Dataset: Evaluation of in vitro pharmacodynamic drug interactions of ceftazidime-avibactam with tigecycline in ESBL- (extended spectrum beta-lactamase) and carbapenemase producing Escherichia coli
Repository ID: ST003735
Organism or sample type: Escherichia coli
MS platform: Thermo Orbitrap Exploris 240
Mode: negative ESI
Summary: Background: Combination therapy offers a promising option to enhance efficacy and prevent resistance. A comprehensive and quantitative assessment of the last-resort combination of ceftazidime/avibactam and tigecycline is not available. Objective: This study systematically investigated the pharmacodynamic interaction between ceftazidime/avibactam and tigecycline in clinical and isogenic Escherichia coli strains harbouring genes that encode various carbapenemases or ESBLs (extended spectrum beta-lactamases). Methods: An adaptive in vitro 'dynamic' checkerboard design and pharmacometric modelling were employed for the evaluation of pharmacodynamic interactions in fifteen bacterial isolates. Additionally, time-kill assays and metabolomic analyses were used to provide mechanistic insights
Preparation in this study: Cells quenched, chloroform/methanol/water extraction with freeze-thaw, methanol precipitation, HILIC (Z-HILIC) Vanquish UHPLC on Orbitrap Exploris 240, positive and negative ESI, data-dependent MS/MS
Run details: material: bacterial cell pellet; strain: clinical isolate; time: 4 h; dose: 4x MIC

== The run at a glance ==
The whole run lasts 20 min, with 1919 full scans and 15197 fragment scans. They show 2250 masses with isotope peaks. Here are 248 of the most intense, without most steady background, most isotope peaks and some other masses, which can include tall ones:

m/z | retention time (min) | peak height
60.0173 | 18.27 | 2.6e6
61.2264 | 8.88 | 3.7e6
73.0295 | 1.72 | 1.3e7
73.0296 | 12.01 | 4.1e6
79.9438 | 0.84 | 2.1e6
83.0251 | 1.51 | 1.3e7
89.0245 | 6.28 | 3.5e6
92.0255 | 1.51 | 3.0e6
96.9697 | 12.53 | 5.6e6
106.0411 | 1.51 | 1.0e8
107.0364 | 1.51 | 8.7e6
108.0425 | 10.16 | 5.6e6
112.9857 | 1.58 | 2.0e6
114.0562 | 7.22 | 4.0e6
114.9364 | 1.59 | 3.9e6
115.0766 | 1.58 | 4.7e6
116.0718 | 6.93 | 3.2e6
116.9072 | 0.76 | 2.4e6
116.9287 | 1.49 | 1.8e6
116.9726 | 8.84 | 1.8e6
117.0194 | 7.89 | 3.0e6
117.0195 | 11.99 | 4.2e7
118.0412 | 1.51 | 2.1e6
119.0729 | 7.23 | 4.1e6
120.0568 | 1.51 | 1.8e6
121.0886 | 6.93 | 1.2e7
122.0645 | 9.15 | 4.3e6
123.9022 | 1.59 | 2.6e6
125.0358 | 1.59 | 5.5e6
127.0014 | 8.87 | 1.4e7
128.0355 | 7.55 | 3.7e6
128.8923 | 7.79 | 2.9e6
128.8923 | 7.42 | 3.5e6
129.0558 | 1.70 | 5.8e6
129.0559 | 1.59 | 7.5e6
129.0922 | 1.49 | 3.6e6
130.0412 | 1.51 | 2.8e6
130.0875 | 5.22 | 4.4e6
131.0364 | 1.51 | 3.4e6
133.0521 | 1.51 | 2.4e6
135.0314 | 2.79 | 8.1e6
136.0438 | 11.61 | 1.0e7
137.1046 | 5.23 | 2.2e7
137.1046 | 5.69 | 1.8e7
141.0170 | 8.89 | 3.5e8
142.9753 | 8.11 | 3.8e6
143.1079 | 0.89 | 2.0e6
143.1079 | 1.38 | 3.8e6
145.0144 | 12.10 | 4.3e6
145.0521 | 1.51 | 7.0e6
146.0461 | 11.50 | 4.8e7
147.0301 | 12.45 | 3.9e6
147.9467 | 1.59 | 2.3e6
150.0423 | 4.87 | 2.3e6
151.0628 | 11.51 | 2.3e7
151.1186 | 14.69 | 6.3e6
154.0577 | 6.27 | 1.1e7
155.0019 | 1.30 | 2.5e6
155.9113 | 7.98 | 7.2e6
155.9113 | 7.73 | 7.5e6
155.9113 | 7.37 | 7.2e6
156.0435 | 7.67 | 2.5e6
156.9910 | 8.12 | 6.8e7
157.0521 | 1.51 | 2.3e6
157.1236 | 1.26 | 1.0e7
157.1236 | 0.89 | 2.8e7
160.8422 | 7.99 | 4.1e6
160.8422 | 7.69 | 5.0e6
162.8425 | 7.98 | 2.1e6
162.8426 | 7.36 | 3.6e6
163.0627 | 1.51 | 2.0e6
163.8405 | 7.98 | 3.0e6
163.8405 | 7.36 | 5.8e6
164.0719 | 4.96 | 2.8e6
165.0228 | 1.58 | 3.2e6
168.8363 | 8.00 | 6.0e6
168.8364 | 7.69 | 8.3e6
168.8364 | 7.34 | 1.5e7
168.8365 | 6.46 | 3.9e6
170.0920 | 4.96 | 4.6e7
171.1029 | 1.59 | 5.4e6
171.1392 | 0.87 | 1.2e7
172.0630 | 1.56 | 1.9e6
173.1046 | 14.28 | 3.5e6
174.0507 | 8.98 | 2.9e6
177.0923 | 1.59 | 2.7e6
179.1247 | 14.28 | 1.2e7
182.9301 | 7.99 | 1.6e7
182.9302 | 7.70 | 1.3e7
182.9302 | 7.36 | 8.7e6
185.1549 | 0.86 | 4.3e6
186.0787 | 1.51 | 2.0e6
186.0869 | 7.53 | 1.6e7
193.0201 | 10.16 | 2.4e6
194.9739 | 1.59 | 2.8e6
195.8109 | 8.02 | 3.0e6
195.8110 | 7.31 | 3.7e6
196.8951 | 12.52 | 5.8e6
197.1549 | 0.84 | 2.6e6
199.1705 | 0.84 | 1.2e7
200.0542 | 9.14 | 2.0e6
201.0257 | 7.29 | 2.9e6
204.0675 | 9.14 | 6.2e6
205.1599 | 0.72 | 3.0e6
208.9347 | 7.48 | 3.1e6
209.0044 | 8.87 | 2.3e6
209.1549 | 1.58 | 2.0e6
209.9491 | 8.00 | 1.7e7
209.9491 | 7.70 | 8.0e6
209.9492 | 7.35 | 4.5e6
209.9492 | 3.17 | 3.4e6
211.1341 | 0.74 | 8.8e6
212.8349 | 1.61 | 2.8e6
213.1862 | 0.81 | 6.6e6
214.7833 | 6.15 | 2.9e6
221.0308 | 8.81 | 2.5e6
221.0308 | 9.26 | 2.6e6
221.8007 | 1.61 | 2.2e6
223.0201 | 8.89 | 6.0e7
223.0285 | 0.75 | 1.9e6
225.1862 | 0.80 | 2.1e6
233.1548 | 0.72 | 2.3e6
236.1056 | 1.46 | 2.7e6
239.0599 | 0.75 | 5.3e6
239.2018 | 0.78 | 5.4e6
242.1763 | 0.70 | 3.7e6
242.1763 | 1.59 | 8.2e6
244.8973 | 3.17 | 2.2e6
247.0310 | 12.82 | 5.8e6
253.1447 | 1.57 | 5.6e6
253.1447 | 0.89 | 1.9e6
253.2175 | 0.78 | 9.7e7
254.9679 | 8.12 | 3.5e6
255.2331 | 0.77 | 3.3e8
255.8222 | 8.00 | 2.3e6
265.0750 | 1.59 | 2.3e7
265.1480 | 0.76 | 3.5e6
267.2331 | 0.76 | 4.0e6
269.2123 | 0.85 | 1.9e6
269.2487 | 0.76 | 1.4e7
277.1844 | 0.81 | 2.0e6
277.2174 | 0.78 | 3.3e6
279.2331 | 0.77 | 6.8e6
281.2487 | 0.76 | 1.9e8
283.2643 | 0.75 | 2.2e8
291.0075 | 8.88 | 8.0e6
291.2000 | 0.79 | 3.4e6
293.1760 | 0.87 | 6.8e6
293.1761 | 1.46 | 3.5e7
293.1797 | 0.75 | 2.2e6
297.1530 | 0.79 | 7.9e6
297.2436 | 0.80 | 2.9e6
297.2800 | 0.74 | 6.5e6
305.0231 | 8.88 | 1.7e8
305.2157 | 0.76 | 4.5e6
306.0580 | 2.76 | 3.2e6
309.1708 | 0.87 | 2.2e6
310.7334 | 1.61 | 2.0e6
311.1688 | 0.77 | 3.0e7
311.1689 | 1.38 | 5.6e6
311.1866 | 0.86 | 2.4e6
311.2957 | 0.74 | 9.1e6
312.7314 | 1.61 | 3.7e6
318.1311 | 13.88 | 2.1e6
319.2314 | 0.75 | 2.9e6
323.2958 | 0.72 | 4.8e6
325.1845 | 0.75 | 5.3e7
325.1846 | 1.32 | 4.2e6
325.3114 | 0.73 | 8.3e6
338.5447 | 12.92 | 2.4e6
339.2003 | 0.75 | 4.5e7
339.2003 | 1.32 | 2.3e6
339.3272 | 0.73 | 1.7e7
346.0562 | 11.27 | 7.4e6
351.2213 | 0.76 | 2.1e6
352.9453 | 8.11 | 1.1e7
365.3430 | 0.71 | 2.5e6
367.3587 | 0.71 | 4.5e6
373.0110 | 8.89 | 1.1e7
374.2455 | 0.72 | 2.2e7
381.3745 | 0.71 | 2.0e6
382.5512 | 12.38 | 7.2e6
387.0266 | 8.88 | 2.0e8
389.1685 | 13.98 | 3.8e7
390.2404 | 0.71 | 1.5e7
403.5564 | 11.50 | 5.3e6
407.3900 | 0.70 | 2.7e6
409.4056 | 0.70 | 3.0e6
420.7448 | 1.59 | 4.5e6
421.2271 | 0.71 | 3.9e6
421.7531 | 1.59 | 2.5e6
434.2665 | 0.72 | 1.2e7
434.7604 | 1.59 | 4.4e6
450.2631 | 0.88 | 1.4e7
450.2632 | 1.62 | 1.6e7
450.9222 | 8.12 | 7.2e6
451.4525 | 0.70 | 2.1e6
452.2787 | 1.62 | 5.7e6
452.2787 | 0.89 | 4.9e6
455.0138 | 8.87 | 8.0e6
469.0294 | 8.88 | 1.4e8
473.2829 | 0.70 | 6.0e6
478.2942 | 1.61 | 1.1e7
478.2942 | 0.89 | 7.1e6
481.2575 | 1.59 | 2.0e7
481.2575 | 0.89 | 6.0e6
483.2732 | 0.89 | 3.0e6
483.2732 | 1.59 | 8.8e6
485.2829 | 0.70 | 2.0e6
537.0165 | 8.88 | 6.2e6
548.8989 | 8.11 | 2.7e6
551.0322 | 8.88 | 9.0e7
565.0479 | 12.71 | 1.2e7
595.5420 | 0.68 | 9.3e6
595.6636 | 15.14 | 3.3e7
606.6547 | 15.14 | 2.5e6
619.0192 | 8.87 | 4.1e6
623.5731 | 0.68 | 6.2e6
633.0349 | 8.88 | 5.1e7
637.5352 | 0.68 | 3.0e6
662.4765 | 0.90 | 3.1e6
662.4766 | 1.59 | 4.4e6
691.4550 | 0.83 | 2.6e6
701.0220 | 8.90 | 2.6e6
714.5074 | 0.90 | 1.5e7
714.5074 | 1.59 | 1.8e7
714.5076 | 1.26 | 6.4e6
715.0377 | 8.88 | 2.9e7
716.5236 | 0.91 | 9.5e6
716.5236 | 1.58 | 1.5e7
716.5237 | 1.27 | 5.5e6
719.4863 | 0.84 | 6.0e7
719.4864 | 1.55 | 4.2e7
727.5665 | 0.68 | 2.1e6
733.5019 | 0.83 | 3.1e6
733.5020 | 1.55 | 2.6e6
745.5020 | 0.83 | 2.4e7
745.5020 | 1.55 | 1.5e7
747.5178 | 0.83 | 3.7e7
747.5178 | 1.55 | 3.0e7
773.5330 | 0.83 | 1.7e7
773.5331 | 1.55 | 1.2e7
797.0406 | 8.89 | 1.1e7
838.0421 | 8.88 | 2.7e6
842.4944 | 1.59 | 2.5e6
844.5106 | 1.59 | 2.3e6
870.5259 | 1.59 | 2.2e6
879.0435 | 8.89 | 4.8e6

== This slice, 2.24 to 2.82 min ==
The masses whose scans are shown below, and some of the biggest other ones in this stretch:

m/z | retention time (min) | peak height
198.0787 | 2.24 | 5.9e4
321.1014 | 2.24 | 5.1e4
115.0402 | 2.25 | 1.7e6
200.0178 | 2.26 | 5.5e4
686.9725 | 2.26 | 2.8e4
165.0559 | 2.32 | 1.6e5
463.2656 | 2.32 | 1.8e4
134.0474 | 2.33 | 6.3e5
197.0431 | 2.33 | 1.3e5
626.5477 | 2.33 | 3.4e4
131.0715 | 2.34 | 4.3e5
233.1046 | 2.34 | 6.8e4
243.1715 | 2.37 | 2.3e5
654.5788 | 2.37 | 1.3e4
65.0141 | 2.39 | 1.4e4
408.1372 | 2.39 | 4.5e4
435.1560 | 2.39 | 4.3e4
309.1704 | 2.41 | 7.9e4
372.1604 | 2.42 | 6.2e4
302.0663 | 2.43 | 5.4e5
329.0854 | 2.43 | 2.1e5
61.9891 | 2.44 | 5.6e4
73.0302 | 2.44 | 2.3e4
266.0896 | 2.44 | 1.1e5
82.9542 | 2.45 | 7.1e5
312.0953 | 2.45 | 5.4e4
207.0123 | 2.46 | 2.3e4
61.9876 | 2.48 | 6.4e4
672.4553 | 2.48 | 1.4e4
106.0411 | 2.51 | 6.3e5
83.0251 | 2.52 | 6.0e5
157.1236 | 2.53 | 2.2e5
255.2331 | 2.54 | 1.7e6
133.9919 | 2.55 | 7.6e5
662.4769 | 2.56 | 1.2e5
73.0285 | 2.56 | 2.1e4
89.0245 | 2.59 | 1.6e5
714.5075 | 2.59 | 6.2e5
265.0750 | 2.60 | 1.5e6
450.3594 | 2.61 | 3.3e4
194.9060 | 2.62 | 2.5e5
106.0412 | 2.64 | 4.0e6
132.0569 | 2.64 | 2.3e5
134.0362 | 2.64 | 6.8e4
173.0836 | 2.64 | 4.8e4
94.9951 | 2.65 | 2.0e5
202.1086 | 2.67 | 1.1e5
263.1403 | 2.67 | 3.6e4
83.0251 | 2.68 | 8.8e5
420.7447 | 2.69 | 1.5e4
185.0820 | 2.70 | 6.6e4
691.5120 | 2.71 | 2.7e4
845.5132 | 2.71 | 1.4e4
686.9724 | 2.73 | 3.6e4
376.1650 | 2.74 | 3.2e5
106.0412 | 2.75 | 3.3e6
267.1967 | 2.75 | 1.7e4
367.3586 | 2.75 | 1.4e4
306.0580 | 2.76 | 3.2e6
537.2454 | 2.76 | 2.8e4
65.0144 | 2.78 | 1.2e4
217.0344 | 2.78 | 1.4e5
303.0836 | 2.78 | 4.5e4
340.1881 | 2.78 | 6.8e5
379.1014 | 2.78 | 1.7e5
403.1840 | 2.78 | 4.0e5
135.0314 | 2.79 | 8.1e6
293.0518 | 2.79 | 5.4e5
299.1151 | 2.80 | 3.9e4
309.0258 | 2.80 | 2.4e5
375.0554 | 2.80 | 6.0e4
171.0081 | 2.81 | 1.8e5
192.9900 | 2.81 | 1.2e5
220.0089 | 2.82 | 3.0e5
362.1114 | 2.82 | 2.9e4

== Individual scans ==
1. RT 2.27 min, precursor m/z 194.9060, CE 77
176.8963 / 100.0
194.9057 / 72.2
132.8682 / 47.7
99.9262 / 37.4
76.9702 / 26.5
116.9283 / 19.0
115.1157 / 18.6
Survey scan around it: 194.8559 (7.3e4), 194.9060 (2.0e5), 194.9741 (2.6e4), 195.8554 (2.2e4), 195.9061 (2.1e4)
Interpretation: Reads as inorganic or metal-containing ion. (p = 0.80)

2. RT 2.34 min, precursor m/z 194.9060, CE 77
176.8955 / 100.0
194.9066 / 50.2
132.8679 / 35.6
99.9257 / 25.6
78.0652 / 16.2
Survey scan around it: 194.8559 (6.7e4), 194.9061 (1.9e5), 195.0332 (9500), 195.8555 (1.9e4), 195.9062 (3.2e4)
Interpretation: Reads as inorganic or metal-containing ion. This scan alone may not settle the call. (p = 0.78)

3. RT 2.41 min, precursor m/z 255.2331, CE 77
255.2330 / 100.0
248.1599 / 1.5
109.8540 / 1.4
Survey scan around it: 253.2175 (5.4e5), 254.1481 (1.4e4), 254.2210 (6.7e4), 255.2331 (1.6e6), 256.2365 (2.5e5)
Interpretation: Ion formula probably C16H31O2-. This scan alone may not settle the call.

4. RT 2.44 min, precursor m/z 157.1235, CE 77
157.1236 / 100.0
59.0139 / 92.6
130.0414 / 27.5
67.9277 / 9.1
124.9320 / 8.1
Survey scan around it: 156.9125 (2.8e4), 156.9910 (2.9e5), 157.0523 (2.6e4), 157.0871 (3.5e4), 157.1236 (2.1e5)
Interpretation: Likely formula C9H18O2 ([M-H]-, ion C9H17O2-). (p = 0.88) The spectrum may be mixed.
Peak formulas, by exact mass: 157.1236 C9H17O2- precursor; 59.0139 C2H3O2- (loss of C7H14)
Ranked candidates for C9H18O2 [M-H]-: Heptyl acetate, CCCCCCCOC(C)=O 28%; not listed 72%

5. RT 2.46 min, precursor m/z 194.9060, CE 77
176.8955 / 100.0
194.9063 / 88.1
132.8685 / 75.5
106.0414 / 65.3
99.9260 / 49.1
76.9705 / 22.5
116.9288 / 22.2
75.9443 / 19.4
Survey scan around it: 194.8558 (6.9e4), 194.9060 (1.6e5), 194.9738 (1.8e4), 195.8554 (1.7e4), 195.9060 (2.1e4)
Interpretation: Reads as inorganic or metal-containing ion. (p = 0.80)

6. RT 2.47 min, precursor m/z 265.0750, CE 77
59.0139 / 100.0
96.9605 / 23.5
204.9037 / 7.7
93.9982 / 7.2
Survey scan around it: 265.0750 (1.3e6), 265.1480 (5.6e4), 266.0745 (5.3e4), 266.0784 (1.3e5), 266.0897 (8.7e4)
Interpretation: Ion formula probably C10H17O6S-. (p = 0.89).
Peak formulas, by exact mass: 96.9605 HO4S-; 59.0139 C2H3O2-

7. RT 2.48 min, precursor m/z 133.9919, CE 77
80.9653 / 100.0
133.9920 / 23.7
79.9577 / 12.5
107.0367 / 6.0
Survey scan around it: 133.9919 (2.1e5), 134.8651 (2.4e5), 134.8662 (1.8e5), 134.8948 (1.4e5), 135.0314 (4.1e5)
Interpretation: Likely 2-cyanoethanesulfonic acid, N#CCCS(=O)(=O)O (C3H5NO3S, [M-H]-). (p = 0.78). Class: Organic sulfonic acids and derivatives.
Peak formulas, by exact mass: 133.9920 C3H4NO3S- precursor; 80.9653 HO3S- (loss of C3H3N)
Ranked candidates for C3H5NO3S [M-H]-: 2-cyanoethanesulfonic acid, N#CCCS(=O)(=O)O 78%; not listed 22%

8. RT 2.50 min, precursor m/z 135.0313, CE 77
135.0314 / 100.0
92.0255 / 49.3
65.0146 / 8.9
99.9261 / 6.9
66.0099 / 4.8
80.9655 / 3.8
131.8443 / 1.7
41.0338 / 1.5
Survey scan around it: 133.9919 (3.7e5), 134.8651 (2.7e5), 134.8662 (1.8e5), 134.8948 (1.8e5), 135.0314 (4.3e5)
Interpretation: Composition C5H3N4O-; not identified further. (p = 1.00). Class: Imidazopyrimidines.
Peak formulas, by exact mass: 135.0314 C5H3N4O- precursor; 92.0255 C4H2N3- (loss of HNCO); 65.0146 C3HN2- (loss of C2H2N2O)

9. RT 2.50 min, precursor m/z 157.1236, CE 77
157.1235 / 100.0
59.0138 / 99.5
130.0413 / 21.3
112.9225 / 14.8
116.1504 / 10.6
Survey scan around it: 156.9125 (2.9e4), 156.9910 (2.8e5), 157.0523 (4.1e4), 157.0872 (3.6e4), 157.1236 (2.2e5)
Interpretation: Likely formula C9H18O2 ([M-H]-, ion C9H17O2-). (p = 0.98).
Peak formulas, by exact mass: 157.1235 C9H17O2- precursor; 59.0138 C2H3O2- (loss of C7H14)
Ranked candidates for C9H18O2 [M-H]-: 3,5,5-trimethyl-hexanoic acid, CC(CC(=O)O)CC(C)(C)C 33%; Heptyl acetate, CCCCCCCOC(C)=O 3%; not listed 64%

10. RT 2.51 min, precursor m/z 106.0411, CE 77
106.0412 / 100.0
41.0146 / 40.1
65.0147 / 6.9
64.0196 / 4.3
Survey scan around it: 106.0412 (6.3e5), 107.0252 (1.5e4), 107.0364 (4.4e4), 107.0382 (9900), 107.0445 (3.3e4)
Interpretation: Likely formula C5H5N3 ([M-H]-, ion C5H4N3-). (p = 0.90).
Peak formulas, by exact mass: 106.0412 C5H4N3- precursor; 65.0147 C3HN2- (loss of C2H3N); 64.0196 C4H2N- (loss of CH2N2)
Ranked candidates for C5H5N3 [M-H]-: 5-ethynyl-1H-imidazol-2-amine, C#Cc1cnc(N)[nH]1 11%; CC(CC#N)=NC#N (in silico) 4%; not listed 85%

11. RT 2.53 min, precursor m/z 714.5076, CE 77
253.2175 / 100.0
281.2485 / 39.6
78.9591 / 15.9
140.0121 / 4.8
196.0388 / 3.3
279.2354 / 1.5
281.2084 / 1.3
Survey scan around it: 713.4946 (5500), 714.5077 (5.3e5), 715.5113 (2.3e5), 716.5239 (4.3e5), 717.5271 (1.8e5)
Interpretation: PE 16:1_18:1, C39H74NO8P, [M-H]-; phosphatidylethanolamine by its class-specific fragments.
Peak formulas, by exact mass: 281.2485 C18H33O2-; 253.2175 C16H29O2-; 140.0121 C2H7NO4P-; 78.9591 O3P-

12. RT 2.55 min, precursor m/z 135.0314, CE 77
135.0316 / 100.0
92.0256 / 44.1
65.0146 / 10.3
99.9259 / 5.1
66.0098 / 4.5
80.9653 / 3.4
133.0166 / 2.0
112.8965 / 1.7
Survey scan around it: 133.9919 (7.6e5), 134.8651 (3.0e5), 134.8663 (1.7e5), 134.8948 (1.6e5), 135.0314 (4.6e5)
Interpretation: Composition C5H3N4O-; not identified further. (p = 1.00). Class: Imidazopyrimidines.
Peak formulas, by exact mass: 135.0316 C5H3N4O- precursor; 92.0256 C4H2N3- (loss of HNCO); 65.0146 C3HN2- (loss of C2H2N2O)

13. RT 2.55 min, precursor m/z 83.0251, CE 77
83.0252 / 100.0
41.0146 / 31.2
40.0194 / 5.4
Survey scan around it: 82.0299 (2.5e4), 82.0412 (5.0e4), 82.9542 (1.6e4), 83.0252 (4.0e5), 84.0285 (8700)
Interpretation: Likely formula C3H4N2O ([M-H]-, ion C3H3N2O-). (p = 0.97).
Peak formulas, by exact mass: 83.0252 C3H3N2O- precursor; 40.0194 C2H2N- (loss of HNCO)
Ranked candidates for C3H4N2O [M-H]-: N-cyanoacetamide, CC(=O)NC#N 10%; Cyanoacetamide, N#CCC(N)=O 3%; not listed 87%

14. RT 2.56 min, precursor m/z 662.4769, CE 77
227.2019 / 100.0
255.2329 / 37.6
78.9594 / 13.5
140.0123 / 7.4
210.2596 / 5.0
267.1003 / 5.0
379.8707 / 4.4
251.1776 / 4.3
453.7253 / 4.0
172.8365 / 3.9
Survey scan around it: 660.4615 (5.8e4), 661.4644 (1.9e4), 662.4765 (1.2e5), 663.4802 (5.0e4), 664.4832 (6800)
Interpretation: PE 14:0_16:0, C35H70NO8P, [M-H]-; phosphatidylethanolamine by its class-specific fragments.
Peak formulas, by exact mass: 267.1003 C10H20O6P-; 255.2329 C16H31O2-; 251.1776 C12H28O3P-; 227.2019 C14H27O2-; 140.0123 C2H7NO4P-; 78.9594 O3P-

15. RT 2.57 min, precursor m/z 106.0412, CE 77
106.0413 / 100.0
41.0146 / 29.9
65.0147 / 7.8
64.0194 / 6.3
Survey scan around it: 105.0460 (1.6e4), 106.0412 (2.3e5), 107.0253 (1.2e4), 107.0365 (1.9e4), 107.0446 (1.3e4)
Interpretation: Composition C5H4N3-; not identified further. (p = 1.00).
Peak formulas, by exact mass: 106.0413 C5H4N3- precursor; 65.0147 C3HN2- (loss of C2H3N); 64.0194 C4H2N- (loss of CH2N2)

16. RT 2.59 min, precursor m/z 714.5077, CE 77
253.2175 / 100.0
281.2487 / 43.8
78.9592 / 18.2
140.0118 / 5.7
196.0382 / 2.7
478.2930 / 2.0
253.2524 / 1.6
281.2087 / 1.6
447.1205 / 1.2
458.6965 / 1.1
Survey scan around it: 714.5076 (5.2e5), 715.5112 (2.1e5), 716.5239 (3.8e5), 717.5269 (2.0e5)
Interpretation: The fragments point to phosphatidylethanolamine: PE 16:1_18:1, C39H74NO8P, [M-H]-.
Peak formulas, by exact mass: 281.2487 C18H33O2-; 253.2175 C16H29O2-; 140.0118 C2H7NO4P-; 78.9592 O3P-

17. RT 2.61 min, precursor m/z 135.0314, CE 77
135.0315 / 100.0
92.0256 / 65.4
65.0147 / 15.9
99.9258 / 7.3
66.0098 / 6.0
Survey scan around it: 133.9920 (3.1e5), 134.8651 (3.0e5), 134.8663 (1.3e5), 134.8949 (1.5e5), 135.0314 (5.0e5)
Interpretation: Composition C5H3N4O-; not identified further. (p = 1.00). Class: Imidazopyrimidines.
Peak formulas, by exact mass: 135.0315 C5H3N4O- precursor; 92.0256 C4H2N3- (loss of HNCO); 65.0147 C3HN2- (loss of C2H2N2O)

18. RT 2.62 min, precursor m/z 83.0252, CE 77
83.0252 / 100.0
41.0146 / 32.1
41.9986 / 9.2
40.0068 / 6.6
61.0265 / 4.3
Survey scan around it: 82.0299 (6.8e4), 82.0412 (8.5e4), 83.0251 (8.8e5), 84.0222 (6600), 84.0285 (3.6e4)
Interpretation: Likely formula C3H4N2O ([M-H]-, ion C3H3N2O-). (p = 0.95).
Peak formulas, by exact mass: 83.0252 C3H3N2O- precursor; 41.9986 CNO- (loss of C2H3N)
Ranked candidates for C3H4N2O [M-H]-: N-cyanoacetamide, CC(=O)NC#N 24%; not listed 76%

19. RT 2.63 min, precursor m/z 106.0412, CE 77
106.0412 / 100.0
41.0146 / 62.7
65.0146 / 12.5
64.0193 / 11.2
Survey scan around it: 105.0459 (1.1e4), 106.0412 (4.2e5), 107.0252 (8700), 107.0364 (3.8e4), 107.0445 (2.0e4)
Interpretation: Likely formula C5H5N3 ([M-H]-, ion C5H4N3-). (p = 0.90).
Peak formulas, by exact mass: 106.0412 C5H4N3- precursor; 65.0146 C3HN2- (loss of C2H3N); 64.0193 C4H2N- (loss of CH2N2)
Ranked candidates for C5H5N3 [M-H]-: 5-ethynyl-1H-imidazol-2-amine, C#Cc1cnc(N)[nH]1 11%; CC(CC#N)=NC#N (in silico) 4%; not listed 85%

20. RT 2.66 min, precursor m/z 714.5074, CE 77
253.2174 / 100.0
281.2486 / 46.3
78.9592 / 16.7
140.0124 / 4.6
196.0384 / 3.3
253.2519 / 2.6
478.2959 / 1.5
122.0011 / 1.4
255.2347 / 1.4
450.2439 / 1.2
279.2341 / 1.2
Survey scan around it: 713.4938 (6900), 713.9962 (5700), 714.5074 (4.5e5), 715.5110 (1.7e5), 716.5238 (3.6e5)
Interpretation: The fragments point to phosphatidylethanolamine: PE 16:1_18:1, C39H74NO8P, [M-H]-.
Peak formulas, by exact mass: 281.2486 C18H33O2-; 253.2174 C16H29O2-; 140.0124 C2H7NO4P-; 78.9592 O3P-

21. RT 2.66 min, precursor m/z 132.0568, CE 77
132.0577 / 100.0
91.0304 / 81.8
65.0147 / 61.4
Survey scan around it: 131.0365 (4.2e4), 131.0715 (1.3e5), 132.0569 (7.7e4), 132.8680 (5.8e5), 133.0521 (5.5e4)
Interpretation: Likely formula C7H7N3 ([M-H]-, ion C7H6N3-). (p = 0.94).
Peak formulas, by exact mass: 132.0577 C7H6N3- precursor; 91.0304 C5H3N2- (loss of C2H3N); 65.0147 C3HN2- (loss of C4H5N)

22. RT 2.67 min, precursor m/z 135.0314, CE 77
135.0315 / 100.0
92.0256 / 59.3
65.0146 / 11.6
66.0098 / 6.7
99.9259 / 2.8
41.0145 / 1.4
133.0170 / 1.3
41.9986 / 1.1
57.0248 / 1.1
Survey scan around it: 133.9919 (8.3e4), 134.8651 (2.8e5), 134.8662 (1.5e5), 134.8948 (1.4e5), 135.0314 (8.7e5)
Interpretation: Composition C5H3N4O-; not identified further. (p = 1.00). Class: Imidazopyrimidines.
Peak formulas, by exact mass: 135.0315 C5H3N4O- precursor; 92.0256 C4H2N3- (loss of HNCO); 65.0146 C3HN2- (loss of C2H2N2O)

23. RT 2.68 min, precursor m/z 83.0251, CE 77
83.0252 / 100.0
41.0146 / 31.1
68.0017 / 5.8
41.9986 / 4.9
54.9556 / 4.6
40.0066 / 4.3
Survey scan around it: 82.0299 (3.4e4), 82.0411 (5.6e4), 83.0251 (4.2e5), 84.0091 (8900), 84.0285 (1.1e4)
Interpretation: Likely formula C3H4N2O ([M-H]-, ion C3H3N2O-). (p = 0.97).
Peak formulas, by exact mass: 83.0252 C3H3N2O- precursor; 68.0017 C2N2O-•; 41.9986 CNO- (loss of C2H3N)
Ranked candidates for C3H4N2O [M-H]-: N-cyanoacetamide, CC(=O)NC#N 43%; not listed 57%

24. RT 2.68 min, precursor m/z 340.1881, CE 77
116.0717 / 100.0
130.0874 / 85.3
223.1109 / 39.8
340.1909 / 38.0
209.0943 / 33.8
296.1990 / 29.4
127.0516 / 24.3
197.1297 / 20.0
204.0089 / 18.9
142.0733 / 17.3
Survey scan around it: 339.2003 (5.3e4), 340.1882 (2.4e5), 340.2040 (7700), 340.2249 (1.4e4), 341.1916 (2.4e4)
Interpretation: Composition C16H26N3O5-; not identified further. (p = 0.99).
Peak formulas, by exact mass: 340.1909 C16H26N3O5- precursor; 296.1990 C15H26N3O3- (loss of CO2); 223.1109 C14H13N3-•; 209.0943 C10H13N2O3-; 197.1297 C10H17N2O2-; 130.0874 C6H12NO2-; 127.0516 C5H7N2O2-; 116.0717 C5H10NO2-

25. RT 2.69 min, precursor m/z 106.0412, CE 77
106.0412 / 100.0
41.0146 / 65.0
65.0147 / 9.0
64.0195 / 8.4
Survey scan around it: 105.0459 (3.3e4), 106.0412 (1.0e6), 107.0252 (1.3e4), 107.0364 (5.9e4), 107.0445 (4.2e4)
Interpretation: Likely formula C5H5N3 ([M-H]-, ion C5H4N3-). (p = 0.90).
Peak formulas, by exact mass: 106.0412 C5H4N3- precursor; 65.0147 C3HN2- (loss of C2H3N); 64.0195 C4H2N- (loss of CH2N2)
Ranked candidates for C5H5N3 [M-H]-: 5-ethynyl-1H-imidazol-2-amine, C#Cc1cnc(N)[nH]1 11%; CC(CC#N)=NC#N (in silico) 4%; not listed 85%

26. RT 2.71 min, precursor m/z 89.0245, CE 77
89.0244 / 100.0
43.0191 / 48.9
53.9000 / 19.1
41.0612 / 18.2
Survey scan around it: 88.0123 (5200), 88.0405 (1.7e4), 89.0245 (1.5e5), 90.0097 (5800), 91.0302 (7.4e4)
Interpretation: Composition C3H5O3-; not identified further. (p = 1.00).
Peak formulas, by exact mass: 89.0244 C3H5O3- precursor; 43.0191 C2H3O- (loss of CH2O2)

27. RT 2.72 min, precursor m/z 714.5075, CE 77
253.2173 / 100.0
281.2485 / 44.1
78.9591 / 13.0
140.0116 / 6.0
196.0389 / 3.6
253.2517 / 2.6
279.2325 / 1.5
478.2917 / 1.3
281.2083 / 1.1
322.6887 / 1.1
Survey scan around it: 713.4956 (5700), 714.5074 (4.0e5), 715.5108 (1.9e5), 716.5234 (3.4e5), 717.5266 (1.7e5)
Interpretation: phosphatidylethanolamine; PE 16:1_18:1; C39H74NO8P; [M-H]-.
Peak formulas, by exact mass: 281.2485 C18H33O2-; 253.2173 C16H29O2-; 140.0116 C2H7NO4P-; 78.9591 O3P-

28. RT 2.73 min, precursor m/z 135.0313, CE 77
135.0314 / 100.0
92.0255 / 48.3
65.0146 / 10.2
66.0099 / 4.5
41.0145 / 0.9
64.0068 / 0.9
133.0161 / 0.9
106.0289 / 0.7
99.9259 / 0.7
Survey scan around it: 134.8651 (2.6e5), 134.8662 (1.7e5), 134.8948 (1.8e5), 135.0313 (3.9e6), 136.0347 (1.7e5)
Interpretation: Composition C5H3N4O-; not identified further. (p = 1.00). Class: Imidazopyrimidines.
Peak formulas, by exact mass: 135.0314 C5H3N4O- precursor; 92.0255 C4H2N3- (loss of HNCO); 65.0146 C3HN2- (loss of C2H2N2O)

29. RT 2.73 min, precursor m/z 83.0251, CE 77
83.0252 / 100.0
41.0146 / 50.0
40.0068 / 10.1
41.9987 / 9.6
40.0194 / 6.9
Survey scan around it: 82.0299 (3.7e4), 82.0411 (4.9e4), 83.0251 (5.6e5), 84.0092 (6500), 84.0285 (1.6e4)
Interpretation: Likely formula C3H4N2O ([M-H]-, ion C3H3N2O-). (p = 0.98).
Peak formulas, by exact mass: 83.0252 C3H3N2O- precursor; 41.9987 CNO- (loss of C2H3N); 40.0194 C2H2N- (loss of HNCO)
Ranked candidates for C3H4N2O [M-H]-: N-cyanoacetamide, CC(=O)NC#N 25%; not listed 75%

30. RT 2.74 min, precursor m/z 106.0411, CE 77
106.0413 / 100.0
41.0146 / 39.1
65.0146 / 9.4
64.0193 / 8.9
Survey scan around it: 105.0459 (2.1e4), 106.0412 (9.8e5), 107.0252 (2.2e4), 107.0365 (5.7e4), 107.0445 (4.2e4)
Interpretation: Composition C5H4N3-; not identified further. (p = 1.00).
Peak formulas, by exact mass: 106.0413 C5H4N3- precursor; 65.0146 C3HN2- (loss of C2H3N); 64.0193 C4H2N- (loss of CH2N2)

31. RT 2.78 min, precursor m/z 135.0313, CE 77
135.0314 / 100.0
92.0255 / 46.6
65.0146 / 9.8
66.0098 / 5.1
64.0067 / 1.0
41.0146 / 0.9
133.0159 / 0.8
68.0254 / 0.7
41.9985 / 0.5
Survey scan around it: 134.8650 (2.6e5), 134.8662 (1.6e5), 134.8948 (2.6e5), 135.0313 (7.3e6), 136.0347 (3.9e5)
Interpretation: Composition C5H3N4O-; not identified further. (p = 1.00). Class: Imidazopyrimidines.
Peak formulas, by exact mass: 135.0314 C5H3N4O- precursor; 92.0255 C4H2N3- (loss of HNCO); 65.0146 C3HN2- (loss of C2H2N2O)

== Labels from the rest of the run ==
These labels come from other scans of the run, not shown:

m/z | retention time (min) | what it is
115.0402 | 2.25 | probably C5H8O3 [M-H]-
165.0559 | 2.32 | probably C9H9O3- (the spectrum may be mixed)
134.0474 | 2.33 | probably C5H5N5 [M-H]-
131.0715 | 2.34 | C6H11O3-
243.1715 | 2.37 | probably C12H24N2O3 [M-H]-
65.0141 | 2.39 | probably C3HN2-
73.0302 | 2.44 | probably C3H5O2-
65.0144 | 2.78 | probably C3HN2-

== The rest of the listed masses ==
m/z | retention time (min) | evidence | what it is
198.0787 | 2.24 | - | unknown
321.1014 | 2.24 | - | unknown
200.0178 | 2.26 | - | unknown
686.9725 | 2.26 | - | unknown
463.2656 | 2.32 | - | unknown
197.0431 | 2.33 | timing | probably [M+NO3]- of the molecule that gives 134.0474 (C5H5N5)
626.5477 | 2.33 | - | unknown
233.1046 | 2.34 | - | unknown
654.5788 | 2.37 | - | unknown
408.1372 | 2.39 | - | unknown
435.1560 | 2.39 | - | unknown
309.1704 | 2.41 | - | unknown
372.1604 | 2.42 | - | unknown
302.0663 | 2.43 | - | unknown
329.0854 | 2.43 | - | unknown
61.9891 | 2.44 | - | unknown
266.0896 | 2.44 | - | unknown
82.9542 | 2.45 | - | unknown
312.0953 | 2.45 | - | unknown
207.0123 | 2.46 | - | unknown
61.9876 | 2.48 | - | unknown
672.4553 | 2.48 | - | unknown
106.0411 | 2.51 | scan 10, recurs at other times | probably C5H5N3 [M-H]- (perhaps background, or a peak's tail)
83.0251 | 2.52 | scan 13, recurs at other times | probably C3H4N2O [M-H]- (perhaps background, or a peak's tail)
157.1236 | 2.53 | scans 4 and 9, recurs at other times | probably C9H18O2 [M-H]- (the spectrum may be mixed) (perhaps background, or a peak's tail)
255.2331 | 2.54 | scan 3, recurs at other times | tentatively C16H31O2- (perhaps background, or a peak's tail)
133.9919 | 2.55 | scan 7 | likely 2-cyanoethanesulfonic acid, C3H5NO3S [M-H]-
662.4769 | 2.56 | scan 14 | PE 14:0_16:0, C35H70NO8P [M-H]-
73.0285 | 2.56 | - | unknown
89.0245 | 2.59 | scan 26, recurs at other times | C3H5O3- (perhaps background, or a peak's tail)
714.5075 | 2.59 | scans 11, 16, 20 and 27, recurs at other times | PE 16:1_18:1, C39H74NO8P [M-H]- (perhaps background, or a peak's tail)
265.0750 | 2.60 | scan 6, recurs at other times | tentatively C10H17O6S- (perhaps background, or a peak's tail)
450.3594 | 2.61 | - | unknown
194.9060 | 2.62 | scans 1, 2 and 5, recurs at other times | probably an inorganic or metal-containing ion (perhaps background, or a peak's tail)
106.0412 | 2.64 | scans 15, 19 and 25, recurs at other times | probably C5H5N3 [M-H]- (perhaps background, or a peak's tail)
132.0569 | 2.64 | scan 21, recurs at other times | probably C7H7N3 [M-H]- (perhaps background, or a peak's tail)
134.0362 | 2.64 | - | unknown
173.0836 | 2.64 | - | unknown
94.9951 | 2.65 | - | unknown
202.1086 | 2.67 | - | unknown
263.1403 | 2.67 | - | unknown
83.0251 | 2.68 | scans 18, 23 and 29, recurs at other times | probably C3H4N2O [M-H]- (perhaps background, or a peak's tail)
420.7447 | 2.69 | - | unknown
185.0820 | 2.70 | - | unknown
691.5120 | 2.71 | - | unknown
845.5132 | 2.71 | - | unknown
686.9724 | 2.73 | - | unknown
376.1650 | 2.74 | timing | probably [M+Cl]- of the molecule that gives 340.1881 (C16H27N3O5)
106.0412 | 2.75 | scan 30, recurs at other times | C5H4N3- (perhaps background, or a peak's tail)
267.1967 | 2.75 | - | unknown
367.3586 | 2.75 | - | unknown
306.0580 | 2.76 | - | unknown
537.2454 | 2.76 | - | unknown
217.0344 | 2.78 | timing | probably [M-H+CH3COONa]- of the molecule that gives 135.0314 (C5H4N4O)
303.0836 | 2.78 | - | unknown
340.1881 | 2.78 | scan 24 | C16H26N3O5-, which with 376.1650 and 403.1840 fits [M-H]- of C16H27N3O5
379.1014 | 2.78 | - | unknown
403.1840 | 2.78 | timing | probably [M+NO3]- of the molecule that gives 340.1881 (C16H27N3O5)
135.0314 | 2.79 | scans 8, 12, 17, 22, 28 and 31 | C5H3N4O-, which with 171.0081, 217.0344 and 293.0518 fits [M-H]- of C5H4N4O
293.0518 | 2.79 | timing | probably [2M+Na-2H]- of the molecule that gives 135.0314 (C5H4N4O)
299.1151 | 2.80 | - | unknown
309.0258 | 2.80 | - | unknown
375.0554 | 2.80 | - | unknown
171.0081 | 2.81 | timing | probably [M+Cl]- of the molecule that gives 135.0314 (C5H4N4O)
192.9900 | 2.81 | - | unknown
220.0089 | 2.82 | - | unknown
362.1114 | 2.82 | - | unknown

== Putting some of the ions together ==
- At 2.33 min, 2 masses probably come from one molecule, C5H5N5: 134.0474 [M-H]- and 197.0431 [M+NO3]-.
- At 2.78 min, 3 masses probably come from one molecule, C16H27N3O5: 340.1881 [M-H]-, 376.1650 [M+Cl]- and 403.1840 [M+NO3]-.
- At 2.79 min, 4 masses probably come from one molecule, C5H4N4O: 135.0314 [M-H]-, 171.0081 [M+Cl]-, 217.0344 [M-H+CH3COONa]- and 293.0518 [2M+Na-2H]-.